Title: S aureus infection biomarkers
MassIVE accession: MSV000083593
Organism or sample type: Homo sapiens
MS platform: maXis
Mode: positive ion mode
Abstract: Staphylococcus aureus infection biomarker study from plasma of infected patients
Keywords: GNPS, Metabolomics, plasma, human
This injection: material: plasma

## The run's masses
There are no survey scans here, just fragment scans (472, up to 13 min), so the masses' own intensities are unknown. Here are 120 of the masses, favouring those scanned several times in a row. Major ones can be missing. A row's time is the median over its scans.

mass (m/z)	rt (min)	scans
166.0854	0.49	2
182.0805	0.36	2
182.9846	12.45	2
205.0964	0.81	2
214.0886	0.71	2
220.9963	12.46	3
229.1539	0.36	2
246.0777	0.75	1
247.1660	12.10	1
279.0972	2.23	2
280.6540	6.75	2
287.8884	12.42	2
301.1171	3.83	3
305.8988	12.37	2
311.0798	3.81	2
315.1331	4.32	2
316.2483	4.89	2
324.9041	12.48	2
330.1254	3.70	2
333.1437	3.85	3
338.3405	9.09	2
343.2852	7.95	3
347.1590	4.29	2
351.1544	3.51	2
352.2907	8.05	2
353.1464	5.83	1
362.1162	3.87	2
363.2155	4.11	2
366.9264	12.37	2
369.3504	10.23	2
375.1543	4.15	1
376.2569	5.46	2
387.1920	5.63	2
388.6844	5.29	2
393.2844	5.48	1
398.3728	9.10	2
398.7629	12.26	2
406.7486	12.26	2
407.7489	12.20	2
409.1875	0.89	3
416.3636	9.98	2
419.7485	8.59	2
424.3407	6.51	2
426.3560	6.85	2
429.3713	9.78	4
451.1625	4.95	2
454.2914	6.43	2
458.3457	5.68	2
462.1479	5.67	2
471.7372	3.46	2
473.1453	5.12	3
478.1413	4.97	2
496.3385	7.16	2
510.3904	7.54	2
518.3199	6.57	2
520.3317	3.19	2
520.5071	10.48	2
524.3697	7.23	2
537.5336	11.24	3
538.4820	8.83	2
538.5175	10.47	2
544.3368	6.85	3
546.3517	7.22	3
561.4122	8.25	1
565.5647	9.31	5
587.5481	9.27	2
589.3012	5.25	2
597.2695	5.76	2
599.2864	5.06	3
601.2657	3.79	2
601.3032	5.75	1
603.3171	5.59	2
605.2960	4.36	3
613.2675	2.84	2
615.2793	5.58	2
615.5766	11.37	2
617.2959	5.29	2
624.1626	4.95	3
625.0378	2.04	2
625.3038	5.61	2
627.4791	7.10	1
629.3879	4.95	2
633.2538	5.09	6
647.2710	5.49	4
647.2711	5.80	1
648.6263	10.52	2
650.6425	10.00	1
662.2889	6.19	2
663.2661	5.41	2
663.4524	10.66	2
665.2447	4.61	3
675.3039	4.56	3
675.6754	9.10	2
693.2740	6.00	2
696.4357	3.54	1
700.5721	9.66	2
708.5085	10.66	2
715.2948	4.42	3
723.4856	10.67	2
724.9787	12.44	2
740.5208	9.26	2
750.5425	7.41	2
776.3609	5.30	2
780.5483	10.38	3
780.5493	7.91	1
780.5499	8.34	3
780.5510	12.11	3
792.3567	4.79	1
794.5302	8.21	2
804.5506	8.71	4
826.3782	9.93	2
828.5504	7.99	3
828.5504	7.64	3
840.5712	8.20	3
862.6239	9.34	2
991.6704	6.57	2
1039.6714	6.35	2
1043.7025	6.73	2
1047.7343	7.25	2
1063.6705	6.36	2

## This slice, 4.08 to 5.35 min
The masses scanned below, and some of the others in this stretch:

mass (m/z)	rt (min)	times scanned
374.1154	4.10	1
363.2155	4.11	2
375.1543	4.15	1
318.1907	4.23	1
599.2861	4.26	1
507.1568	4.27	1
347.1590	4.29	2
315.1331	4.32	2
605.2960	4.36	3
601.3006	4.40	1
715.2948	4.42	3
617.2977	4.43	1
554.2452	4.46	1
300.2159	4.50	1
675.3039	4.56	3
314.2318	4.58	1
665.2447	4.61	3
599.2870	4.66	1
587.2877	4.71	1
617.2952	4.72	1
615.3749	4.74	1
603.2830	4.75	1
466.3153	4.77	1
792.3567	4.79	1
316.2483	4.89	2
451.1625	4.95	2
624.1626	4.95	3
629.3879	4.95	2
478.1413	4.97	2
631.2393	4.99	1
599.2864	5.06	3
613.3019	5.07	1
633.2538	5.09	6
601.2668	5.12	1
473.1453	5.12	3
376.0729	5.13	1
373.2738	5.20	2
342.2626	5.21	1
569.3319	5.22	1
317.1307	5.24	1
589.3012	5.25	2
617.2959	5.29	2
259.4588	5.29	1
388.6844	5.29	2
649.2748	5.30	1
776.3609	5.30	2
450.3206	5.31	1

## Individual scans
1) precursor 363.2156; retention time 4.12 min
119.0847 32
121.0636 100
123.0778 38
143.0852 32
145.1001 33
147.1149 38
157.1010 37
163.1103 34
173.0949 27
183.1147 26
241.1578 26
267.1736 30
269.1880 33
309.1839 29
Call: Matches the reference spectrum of Hydrocortisone. Formula C21H30O5, ion [M+H]+, structure CC12CCC(=O)C=C1CCC1C2C(O)CC2(C)C1CCC2(O)C(=O)CO.
Annotated peaks: m/z 119.0847 C9H11+; m/z 121.0636 C8H9O+; m/z 143.0852 C11H11+; m/z 145.1001 C11H13+; m/z 157.1010 C12H13+; m/z 163.1103 C11H15O+; m/z 173.0949 C12H13O+; m/z 241.1578 C17H21O+; m/z 267.1736 C19H23O+; m/z 269.1880 C19H25O+ (loss of C2H6O4); m/z 309.1839 C21H25O2+ (loss of 3 H2O)

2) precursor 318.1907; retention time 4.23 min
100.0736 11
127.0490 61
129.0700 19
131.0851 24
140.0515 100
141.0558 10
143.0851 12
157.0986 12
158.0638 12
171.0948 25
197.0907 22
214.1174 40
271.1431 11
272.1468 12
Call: Fragments with one fitting formula: 127.0490 C5H7N2O2+.

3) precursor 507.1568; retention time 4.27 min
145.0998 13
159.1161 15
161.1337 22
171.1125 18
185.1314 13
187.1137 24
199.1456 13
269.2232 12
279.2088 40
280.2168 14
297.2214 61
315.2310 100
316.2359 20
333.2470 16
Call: Fragments with one fitting formula: 159.1161 C12H15+, 145.0998 C11H13+.

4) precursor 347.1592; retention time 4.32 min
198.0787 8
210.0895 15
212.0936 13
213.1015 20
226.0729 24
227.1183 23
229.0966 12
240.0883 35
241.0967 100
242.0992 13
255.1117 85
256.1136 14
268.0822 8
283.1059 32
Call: C18H23N2O5+; most likely C18H22N2O5 as [M+H]+. No structure assigned. (p = 0.94).
Annotated peaks: m/z 210.0895 C14H12NO+; m/z 212.0936 C13H12N2O+•; m/z 213.1015 C13H13N2O+; m/z 226.0729 C13H10N2O2+•; m/z 229.0966 C13H13N2O2+; m/z 240.0883 C14H12N2O2+•; m/z 241.0967 C14H13N2O2+; m/z 255.1117 C15H15N2O2+ (loss of C3H8O3); m/z 283.1059 C16H15N2O3+

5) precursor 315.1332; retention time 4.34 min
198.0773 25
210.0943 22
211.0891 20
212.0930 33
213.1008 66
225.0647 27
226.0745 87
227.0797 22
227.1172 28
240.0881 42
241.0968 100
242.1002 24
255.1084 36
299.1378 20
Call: C17H19N2O4+; most likely C17H18N2O4 as [M+H]+. No structure assigned. (p = 0.90).
Annotated peaks: m/z 198.0773 C12H10N2O+•; m/z 212.0930 C13H12N2O+•; m/z 213.1008 C13H13N2O+; m/z 225.0647 C13H9N2O2+ (loss of C4H10O2); m/z 227.1172 C14H15N2O+ (loss of C3H4O3); m/z 240.0881 C14H12N2O2+•; m/z 241.0968 C14H13N2O2+ (loss of C3H6O2)

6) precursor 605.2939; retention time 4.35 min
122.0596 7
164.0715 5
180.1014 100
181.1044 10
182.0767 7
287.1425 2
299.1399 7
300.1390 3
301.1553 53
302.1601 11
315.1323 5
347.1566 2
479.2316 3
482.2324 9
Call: C33H41N4O7+; most likely C33H40N4O7 as [M+H]+. No structure assigned. (p = 0.94).
Annotated peaks: m/z 122.0596 C7H8NO+; m/z 180.1014 C10H14NO2+; m/z 182.0767 C4H12N3O5+; m/z 301.1553 C20H19N3+•; m/z 315.1323 C17H19N2O4+; m/z 482.2324 C31H32NO4+

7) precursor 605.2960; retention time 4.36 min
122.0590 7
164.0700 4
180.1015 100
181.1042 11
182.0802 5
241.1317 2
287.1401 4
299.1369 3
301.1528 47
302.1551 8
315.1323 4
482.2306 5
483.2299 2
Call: C33H41N4O7+; most likely C33H40N4O7 as [M+H]+. No structure assigned. (p = 0.95).
Annotated peaks: m/z 122.0590 C7H8NO+; m/z 180.1015 C10H14NO2+; m/z 182.0802 C9H12NO3+; m/z 301.1528 C17H21N2O3+; m/z 482.2306 C31H32NO4+

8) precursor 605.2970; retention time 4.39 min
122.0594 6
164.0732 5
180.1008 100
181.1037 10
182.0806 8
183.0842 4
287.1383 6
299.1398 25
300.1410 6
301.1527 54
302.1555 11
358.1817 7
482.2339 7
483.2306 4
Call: C33H41N4O7+; most likely C33H40N4O7 as [M+H]+. No structure assigned. (p = 0.92). Likely class: Tetrapyrroles and derivatives.
Annotated peaks: m/z 122.0594 C7H8NO+; m/z 180.1008 C10H14NO2+; m/z 182.0806 C9H12NO3+; m/z 287.1383 C16H19N2O3+; m/z 299.1398 C20H17N3+•; m/z 301.1527 C17H21N2O3+

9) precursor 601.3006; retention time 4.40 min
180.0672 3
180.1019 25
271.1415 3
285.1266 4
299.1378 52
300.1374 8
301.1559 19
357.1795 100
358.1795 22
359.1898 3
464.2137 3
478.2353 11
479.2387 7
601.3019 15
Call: Ion formula probably C34H41N4O6+. (p = 0.52). Likely class: Tetrapyrroles and derivatives.
Annotated peaks: m/z 180.1019 C10H14NO2+; m/z 299.1378 C17H19N2O3+; m/z 300.1374 C21H18NO+; m/z 357.1795 C20H25N2O4+; m/z 358.1795 C24H24NO2+; m/z 478.2353 C32H32NO3+; m/z 601.3019 C34H41N4O6+ precursor

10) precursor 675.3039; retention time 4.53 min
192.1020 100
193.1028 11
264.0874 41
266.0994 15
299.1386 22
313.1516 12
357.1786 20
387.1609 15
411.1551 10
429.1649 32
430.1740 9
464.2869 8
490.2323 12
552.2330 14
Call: Ranked ion formulas (unconfirmed): C37H47N4O4S2+, score 0.10.

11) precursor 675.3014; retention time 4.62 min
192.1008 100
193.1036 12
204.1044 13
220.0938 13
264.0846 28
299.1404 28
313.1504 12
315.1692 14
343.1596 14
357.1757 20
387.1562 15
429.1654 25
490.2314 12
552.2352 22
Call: Ranked ion formulas (unconfirmed): C37H47N4O4S2+, score 0.30.

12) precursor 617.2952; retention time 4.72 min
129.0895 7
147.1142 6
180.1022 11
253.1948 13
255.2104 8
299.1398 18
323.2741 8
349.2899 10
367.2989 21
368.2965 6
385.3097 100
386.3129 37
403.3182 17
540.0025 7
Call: Ion formula probably C34H41N4O7+. This ion alone may not settle the call.

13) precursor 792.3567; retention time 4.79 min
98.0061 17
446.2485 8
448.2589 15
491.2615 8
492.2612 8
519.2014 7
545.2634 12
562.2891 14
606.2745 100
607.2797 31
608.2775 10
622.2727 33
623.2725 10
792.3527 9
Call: [M+H]+ of C40H53N7O6S2; best candidate, uncertain: CN(Cc1csc(C(C)(C)O)n1)C(=O)NC(CCN1CCOCC1)C(=O)NC(CCC(Cc1ccccc1)NC(=O)OCc1cncs1)Cc1ccccc1. (p = 0.57).
Annotated peaks: m/z 98.0061 C4H4NS+; m/z 792.3527 C40H54N7O6S2+ precursor
Candidates for C40H53N7O6S2 [M+H]+, with the chance of each: CN(Cc1csc(C(C)(C)O)n1)C(=O)NC(CCN1CCOCC1)C(=O)NC(CCC(Cc1ccccc1)NC(=O)OCc1cncs1)Cc1ccccc1, p=0.57; CC(CO)c1nc(CN(C)C(=O)NC(CCN2CCOCC2)C(=O)NC(CCC(Cc2ccccc2)NC(=O)OCc2cncs2)Cc2ccccc2)cs1 (in silico), p=0.04; not listed, p=0.39

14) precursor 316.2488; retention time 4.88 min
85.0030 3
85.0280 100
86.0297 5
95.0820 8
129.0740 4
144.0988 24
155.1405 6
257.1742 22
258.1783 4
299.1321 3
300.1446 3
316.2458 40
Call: Ion formula C17H34NO4+; adduct and structure open. This scan alone may not settle the call. (p = 0.95).
Annotated peaks: m/z 85.0280 C4H5O2+; m/z 257.1742 C14H25O4+ (loss of C3H9N); m/z 316.2458 C17H34NO4+ precursor

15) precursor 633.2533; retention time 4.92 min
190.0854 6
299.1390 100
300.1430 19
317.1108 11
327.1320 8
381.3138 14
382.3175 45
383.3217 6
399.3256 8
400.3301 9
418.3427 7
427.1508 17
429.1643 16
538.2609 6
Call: Ion formula probably C33H37N4O9+. This spectrum alone may not be enough to confirm it. (p = 0.74).
Annotated peaks: m/z 190.0854 C11H12NO2+; m/z 299.1390 C17H19N2O3+; m/z 317.1108 C16H17N2O5+; m/z 327.1320 C18H19N2O4+; m/z 427.1508 C27H23O5+; m/z 429.1643 C22H25N2O7+

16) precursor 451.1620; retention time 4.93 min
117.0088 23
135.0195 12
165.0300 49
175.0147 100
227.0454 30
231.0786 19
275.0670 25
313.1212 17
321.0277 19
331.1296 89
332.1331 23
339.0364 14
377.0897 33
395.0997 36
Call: Ion formula probably C19H33O8P2+. (p = 0.61).
Annotated peaks: m/z 135.0195 C4H8O3P+; m/z 165.0300 C5H10O4P+; m/z 175.0147 C6H8O4P+; m/z 227.0454 C10H12O4P+; m/z 231.0786 C17H11O+; m/z 321.0277 C11H15O7P2+; m/z 339.0364 C11H17O8P2+; m/z 377.0897 C15H23O7P2+ (loss of C4H10O); m/z 395.0997 C15H25O8P2+ (loss of C4H8)

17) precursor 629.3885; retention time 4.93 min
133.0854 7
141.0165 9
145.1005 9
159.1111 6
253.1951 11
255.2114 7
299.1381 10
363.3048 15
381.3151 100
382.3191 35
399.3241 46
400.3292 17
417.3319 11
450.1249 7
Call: Ion formula C33H57O11+; adduct and structure open. This scan alone may not settle the call. Some main peaks are unassigned, so the spectrum may be mixed.

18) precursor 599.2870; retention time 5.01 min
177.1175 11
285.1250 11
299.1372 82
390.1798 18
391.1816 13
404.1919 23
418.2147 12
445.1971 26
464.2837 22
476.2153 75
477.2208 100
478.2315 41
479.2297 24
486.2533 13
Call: Ion formula probably C34H39N4O6+. This scan alone may not settle the call. (p = 0.69).
Annotated peaks: m/z 285.1250 C21H17O+; m/z 299.1372 C17H19N2O3+; m/z 390.1798 C23H24N3O3+; m/z 404.1919 C21H28N2O6+•; m/z 418.2147 C30H28NO+; m/z 476.2153 C27H30N3O5+; m/z 477.2208 C27H31N3O5+•; m/z 478.2315 C27H32N3O5+; m/z 479.2297 C31H31N2O3+; m/z 486.2533 C33H32N3O+
Candidates for C34H38N4O6 [M+H]+, with the chance of each: C=CC1=C(C)C(=O)NC1=Cc1[nH]c(C(C)c2[nH]c(C=C3NC(=O)C(C)=C3C=C)c(C)c2CCC(=O)O)c(CCC(=O)O)c1C, p=0.13; C=CC1=C(C)C(=Cc2[nH]c(Cc3[nH]c(C=C4NC(=O)C(C)=C4C=C)c(C)c3CCC(=O)O)c(CCC(=O)OC)c2C)NC1=O, p=0.07; C=CC1=C(C)C(=O)NC1=CC1=NC(C(C)c2[nH]c(C=C3NC(=O)C(C)=C3C=C)c(C)c2CCC(=O)O)C(CCC(=O)O)=C1C, p=0.06; not listed, p=0.74

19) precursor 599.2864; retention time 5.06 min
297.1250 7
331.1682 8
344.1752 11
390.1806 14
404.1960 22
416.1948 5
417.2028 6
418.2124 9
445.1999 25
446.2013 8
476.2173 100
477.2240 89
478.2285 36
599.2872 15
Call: C34H39N4O6+; most likely C34H38N4O6 as [M+H]+. No structure assigned. (p = 0.88).
Annotated peaks: m/z 297.1250 C22H17O+; m/z 331.1682 C23H23O2+; m/z 416.1948 C25H26N3O3+; m/z 417.2028 C27H29O4+; m/z 445.1999 C28H29O5+; m/z 599.2872 C34H39N4O6+ precursor

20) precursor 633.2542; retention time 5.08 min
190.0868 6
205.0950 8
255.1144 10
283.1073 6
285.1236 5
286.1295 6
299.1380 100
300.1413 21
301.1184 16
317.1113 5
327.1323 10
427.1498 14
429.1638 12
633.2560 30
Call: Ion formula probably C33H37N4O9+. (p = 0.66).
Annotated peaks: m/z 205.0950 C11H13N2O2+; m/z 255.1144 C20H15+; m/z 283.1073 C16H15N2O3+; m/z 299.1380 C17H19N2O3+; m/z 301.1184 C19H15N3O+•; m/z 317.1113 C16H17N2O5+; m/z 327.1323 C18H19N2O4+; m/z 429.1638 C22H25N2O7+; m/z 633.2560 C33H37N4O9+ precursor

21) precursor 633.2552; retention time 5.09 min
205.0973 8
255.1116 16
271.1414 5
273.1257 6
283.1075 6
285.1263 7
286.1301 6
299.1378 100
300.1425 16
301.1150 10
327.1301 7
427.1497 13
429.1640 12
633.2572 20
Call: Ion formula probably C33H37N4O9+. (p = 0.66).
Annotated peaks: m/z 255.1116 C15H15N2O2+; m/z 271.1414 C16H19N2O2+; m/z 273.1257 C20H17O+; m/z 283.1075 C16H15N2O3+; m/z 299.1378 C17H19N2O3+; m/z 429.1640 C22H25N2O7+; m/z 633.2572 C33H37N4O9+ precursor

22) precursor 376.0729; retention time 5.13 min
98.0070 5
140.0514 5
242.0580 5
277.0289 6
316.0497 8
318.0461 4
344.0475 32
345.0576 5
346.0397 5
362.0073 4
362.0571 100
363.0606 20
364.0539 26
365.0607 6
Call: Ion formula probably C17H12F2N3O5+. (p = 0.51).
Annotated peaks: m/z 277.0289 C14H7F2O4+ (loss of C3H5N3O); m/z 316.0497 C15H8F2N3O3+ (loss of C2H4O2); m/z 344.0475 C16H8F2N3O4+ (loss of CH4O); m/z 362.0571 C16H10F2N3O5+ (loss of CH2)

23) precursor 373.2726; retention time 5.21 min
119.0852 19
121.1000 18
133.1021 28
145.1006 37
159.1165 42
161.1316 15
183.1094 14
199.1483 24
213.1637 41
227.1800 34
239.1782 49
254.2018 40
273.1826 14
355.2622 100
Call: Ion formula C24H37O3+; adduct and structure open. (p = 1.00).
Annotated peaks: m/z 119.0852 C9H11+; m/z 121.1000 C9H13+; m/z 145.1006 C11H13+; m/z 159.1165 C12H15+; m/z 161.1316 C12H17+; m/z 213.1637 C16H21+; m/z 239.1782 C18H23+; m/z 254.2018 C19H26+•; m/z 273.1826 C18H25O2+; m/z 355.2622 C24H35O2+ (loss of H2O)

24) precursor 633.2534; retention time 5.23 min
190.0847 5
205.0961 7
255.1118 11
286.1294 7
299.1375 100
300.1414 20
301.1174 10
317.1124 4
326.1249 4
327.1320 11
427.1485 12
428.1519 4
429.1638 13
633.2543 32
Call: Ion formula probably C33H37N4O9+. (p = 0.66).
Annotated peaks: m/z 190.0847 C11H12NO2+; m/z 205.0961 C11H13N2O2+; m/z 255.1118 C15H15N2O2+; m/z 299.1375 C17H19N2O3+; m/z 301.1174 C16H17N2O4+; m/z 317.1124 C16H17N2O5+; m/z 327.1320 C18H19N2O4+; m/z 427.1485 C22H23N2O7+; m/z 429.1638 C22H25N2O7+; m/z 633.2543 C33H37N4O9+ precursor

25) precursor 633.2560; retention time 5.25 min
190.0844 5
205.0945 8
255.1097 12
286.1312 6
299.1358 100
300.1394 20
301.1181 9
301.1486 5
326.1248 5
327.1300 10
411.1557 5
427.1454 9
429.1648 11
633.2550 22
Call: Ion formula probably C33H37N4O9+. (p = 0.66).
Annotated peaks: m/z 190.0844 C11H12NO2+; m/z 255.1097 C12H17NO5+•; m/z 286.1312 C19H16N3+; m/z 299.1358 C14H21NO6+•; m/z 301.1181 C16H17N2O4+; m/z 327.1300 C15H21NO7+•; m/z 411.1557 C27H23O4+; m/z 427.1454 C17H23N4O9+; m/z 429.1648 C22H25N2O7+; m/z 633.2550 C33H37N4O9+ precursor

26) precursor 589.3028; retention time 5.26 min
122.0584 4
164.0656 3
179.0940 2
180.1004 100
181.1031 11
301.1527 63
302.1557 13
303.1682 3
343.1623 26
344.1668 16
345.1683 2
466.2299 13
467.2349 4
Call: C33H41N4O6+; most likely C33H40N4O6 as [M+H]+. No structure assigned. (p = 0.98).
Annotated peaks: m/z 180.1004 C10H14NO2+; m/z 301.1527 C17H21N2O3+; m/z 343.1623 C19H23N2O4+; m/z 344.1668 C14H24N4O6+•; m/z 466.2299 C26H32N3O5+
Candidates for C33H40N4O6 [M+H]+, with the chance of each: C=CC1=C(C)C(Cc2[nH]c(Cc3[nH]c(CC4NC(=O)C(C)=C4C=C)c(C)c3CCC(=O)O)c(CCC(=O)O)c2C)NC1=O, p=0.40; C=CC1=C(C)C(Cc2[nH]c(Cc3[nH]c(CC4NC(=O)C(C=C)=C4C)c(C)c3CCC(=O)O)c(CCC(=O)O)c2C)NC1=O (in silico), p=0.03; not listed, p=0.57

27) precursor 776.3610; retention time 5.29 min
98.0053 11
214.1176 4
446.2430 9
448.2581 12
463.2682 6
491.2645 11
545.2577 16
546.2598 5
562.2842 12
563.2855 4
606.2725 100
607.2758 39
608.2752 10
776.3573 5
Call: C40H53N7O5S2, seen as [M+H]+; assigned to Cobicistat, CC(C)c1nc(CN(C)C(=O)NC(CCN2CCOCC2)C(=O)NC(CCC(Cc2ccccc2)NC(=O)OCc2cncs2)Cc2ccccc2)cs1. (p = 0.93).
Annotated peaks: m/z 98.0053 C4H4NS+ from *Cc1cncs1; m/z 214.1176 C9H16N3O3+; m/z 776.3573 C40H54N7O5S2+ precursor
Candidates for C40H53N7O5S2 [M+H]+, with the chance of each: Cobicistat, CC(C)c1nc(CN(C)C(=O)NC(CCN2CCOCC2)C(=O)NC(CCC(Cc2ccccc2)NC(=O)OCc2cncs2)Cc2ccccc2)cs1, p=0.93; not listed, p=0.07

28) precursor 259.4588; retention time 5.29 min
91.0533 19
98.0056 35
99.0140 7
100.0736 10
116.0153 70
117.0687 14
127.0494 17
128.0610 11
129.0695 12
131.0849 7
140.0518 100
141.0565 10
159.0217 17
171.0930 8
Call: Not annotated.

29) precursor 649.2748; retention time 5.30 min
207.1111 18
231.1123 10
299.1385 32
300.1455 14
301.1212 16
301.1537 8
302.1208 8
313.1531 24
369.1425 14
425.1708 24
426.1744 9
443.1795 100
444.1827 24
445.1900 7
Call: Ranked ion formulas (unconfirmed): C35H41N2O10+, score 0.08.

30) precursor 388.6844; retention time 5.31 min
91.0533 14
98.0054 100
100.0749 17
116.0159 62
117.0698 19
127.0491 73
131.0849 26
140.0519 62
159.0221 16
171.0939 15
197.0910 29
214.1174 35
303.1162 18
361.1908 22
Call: Fragments with one fitting formula: 131.0849 C10H11+, 127.0491 C5H7N2O2+, 117.0698 C9H9+, 91.0533 C7H7+.

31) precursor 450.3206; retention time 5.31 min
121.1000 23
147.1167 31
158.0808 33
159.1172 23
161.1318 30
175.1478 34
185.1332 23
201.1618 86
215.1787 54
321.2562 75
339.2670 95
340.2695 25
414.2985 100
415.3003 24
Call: [M+H]+ of C26H43NO5, probably Glycoursodeoxycholic acid, CC(CCC(=O)NCC(=O)O)C1CCC2C3C(O)CC4CC(O)CCC4(C)C3CCC12C. (p = 0.84).
Annotated peaks: m/z 121.1000 C9H13+; m/z 147.1167 C11H15+; m/z 158.0808 C7H12NO3+ from *C(C)CCC(=O)NCC(=O)O; m/z 161.1318 C12H17+; m/z 175.1478 C13H19+; m/z 201.1618 C15H21+; m/z 215.1787 C16H23+; m/z 321.2562 C24H33+; m/z 339.2670 C24H35O+; m/z 414.2985 C26H40NO3+ (loss of 2 H2O)
Candidates for C26H43NO5 [M+H]+, with the chance of each: Glycoursodeoxycholic acid, CC(CCC(=O)NCC(=O)O)C1CCC2C3C(O)CC4CC(O)CCC4(C)C3CCC12C, p=0.84; glycodeoxycholic acid, CC(CCC(=O)NCC(=O)O)C1CCC2C3CCC4CC(O)CCC4(C)C3CC(O)C12C, p=0.03; not listed, p=0.13

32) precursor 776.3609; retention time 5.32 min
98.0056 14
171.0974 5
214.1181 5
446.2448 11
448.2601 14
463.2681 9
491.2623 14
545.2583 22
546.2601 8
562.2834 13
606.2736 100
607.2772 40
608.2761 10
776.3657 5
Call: C40H53N7O5S2, seen as [M+H]+; assigned to Cobicistat, CC(C)c1nc(CN(C)C(=O)NC(CCN2CCOCC2)C(=O)NC(CCC(Cc2ccccc2)NC(=O)OCc2cncs2)Cc2ccccc2)cs1. (p = 0.93).
Annotated peaks: m/z 98.0056 C4H4NS+ from *Cc1cncs1; m/z 214.1181 C9H16N3O3+; m/z 776.3657 C40H54N7O5S2+ precursor
Candidates for C40H53N7O5S2 [M+H]+, with the chance of each: Cobicistat, CC(C)c1nc(CN(C)C(=O)NC(CCN2CCOCC2)C(=O)NC(CCC(Cc2ccccc2)NC(=O)OCc2cncs2)Cc2ccccc2)cs1, p=0.93; not listed, p=0.07

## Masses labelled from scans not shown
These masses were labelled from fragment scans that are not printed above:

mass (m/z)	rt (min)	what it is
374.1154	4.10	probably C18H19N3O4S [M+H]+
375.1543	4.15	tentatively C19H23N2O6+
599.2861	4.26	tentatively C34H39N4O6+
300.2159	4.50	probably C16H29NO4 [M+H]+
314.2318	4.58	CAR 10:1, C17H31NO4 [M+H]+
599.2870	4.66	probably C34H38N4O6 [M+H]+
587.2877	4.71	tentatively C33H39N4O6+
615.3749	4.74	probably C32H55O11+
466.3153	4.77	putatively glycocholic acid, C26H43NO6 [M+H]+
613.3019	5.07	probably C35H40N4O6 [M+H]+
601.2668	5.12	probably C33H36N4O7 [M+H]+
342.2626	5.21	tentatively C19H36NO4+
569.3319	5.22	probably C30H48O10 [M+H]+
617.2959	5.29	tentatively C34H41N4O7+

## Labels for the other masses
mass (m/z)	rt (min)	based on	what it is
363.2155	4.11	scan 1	putatively Hydrocortisone, C21H30O5 [M+H]+
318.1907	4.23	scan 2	unknown
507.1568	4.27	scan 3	unknown
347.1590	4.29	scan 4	probably C18H22N2O5 [M+H]+
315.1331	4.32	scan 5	probably C17H18N2O4 [M+H]+
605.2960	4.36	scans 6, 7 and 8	probably C33H40N4O7 [M+H]+
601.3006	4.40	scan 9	tentatively C34H41N4O6+
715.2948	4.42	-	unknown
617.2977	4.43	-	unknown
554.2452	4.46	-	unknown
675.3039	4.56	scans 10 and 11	unknown
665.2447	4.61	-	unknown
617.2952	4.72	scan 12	tentatively C34H41N4O7+
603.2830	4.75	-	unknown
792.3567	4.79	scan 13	tentatively CN(Cc1csc(C(C)(C)O)n1)C(=O)NC(CCN1CCOCC1)C(=O)NC(CCC(Cc1ccccc1)NC(=O)OCc1cncs1)Cc1ccccc1, C40H53N7O6S2 [M+H]+
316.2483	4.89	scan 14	probably C17H34NO4+
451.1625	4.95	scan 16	tentatively C19H33O8P2+
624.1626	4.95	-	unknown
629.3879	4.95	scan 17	probably C33H57O11+ (the spectrum may be mixed)
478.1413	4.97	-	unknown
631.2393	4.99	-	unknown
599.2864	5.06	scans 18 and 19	probably C34H38N4O6 [M+H]+
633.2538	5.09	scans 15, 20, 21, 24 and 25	tentatively C33H37N4O9+
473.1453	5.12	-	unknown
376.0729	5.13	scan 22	tentatively C17H12F2N3O5+
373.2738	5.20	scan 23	C24H37O3+
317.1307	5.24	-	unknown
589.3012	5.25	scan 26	probably C33H40N4O6 [M+H]+
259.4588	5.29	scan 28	unknown
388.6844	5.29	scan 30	unknown
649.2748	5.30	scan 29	unknown
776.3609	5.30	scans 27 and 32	Cobicistat, C40H53N7O5S2 [M+H]+
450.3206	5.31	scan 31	likely Glycoursodeoxycholic acid, C26H43NO5 [M+H]+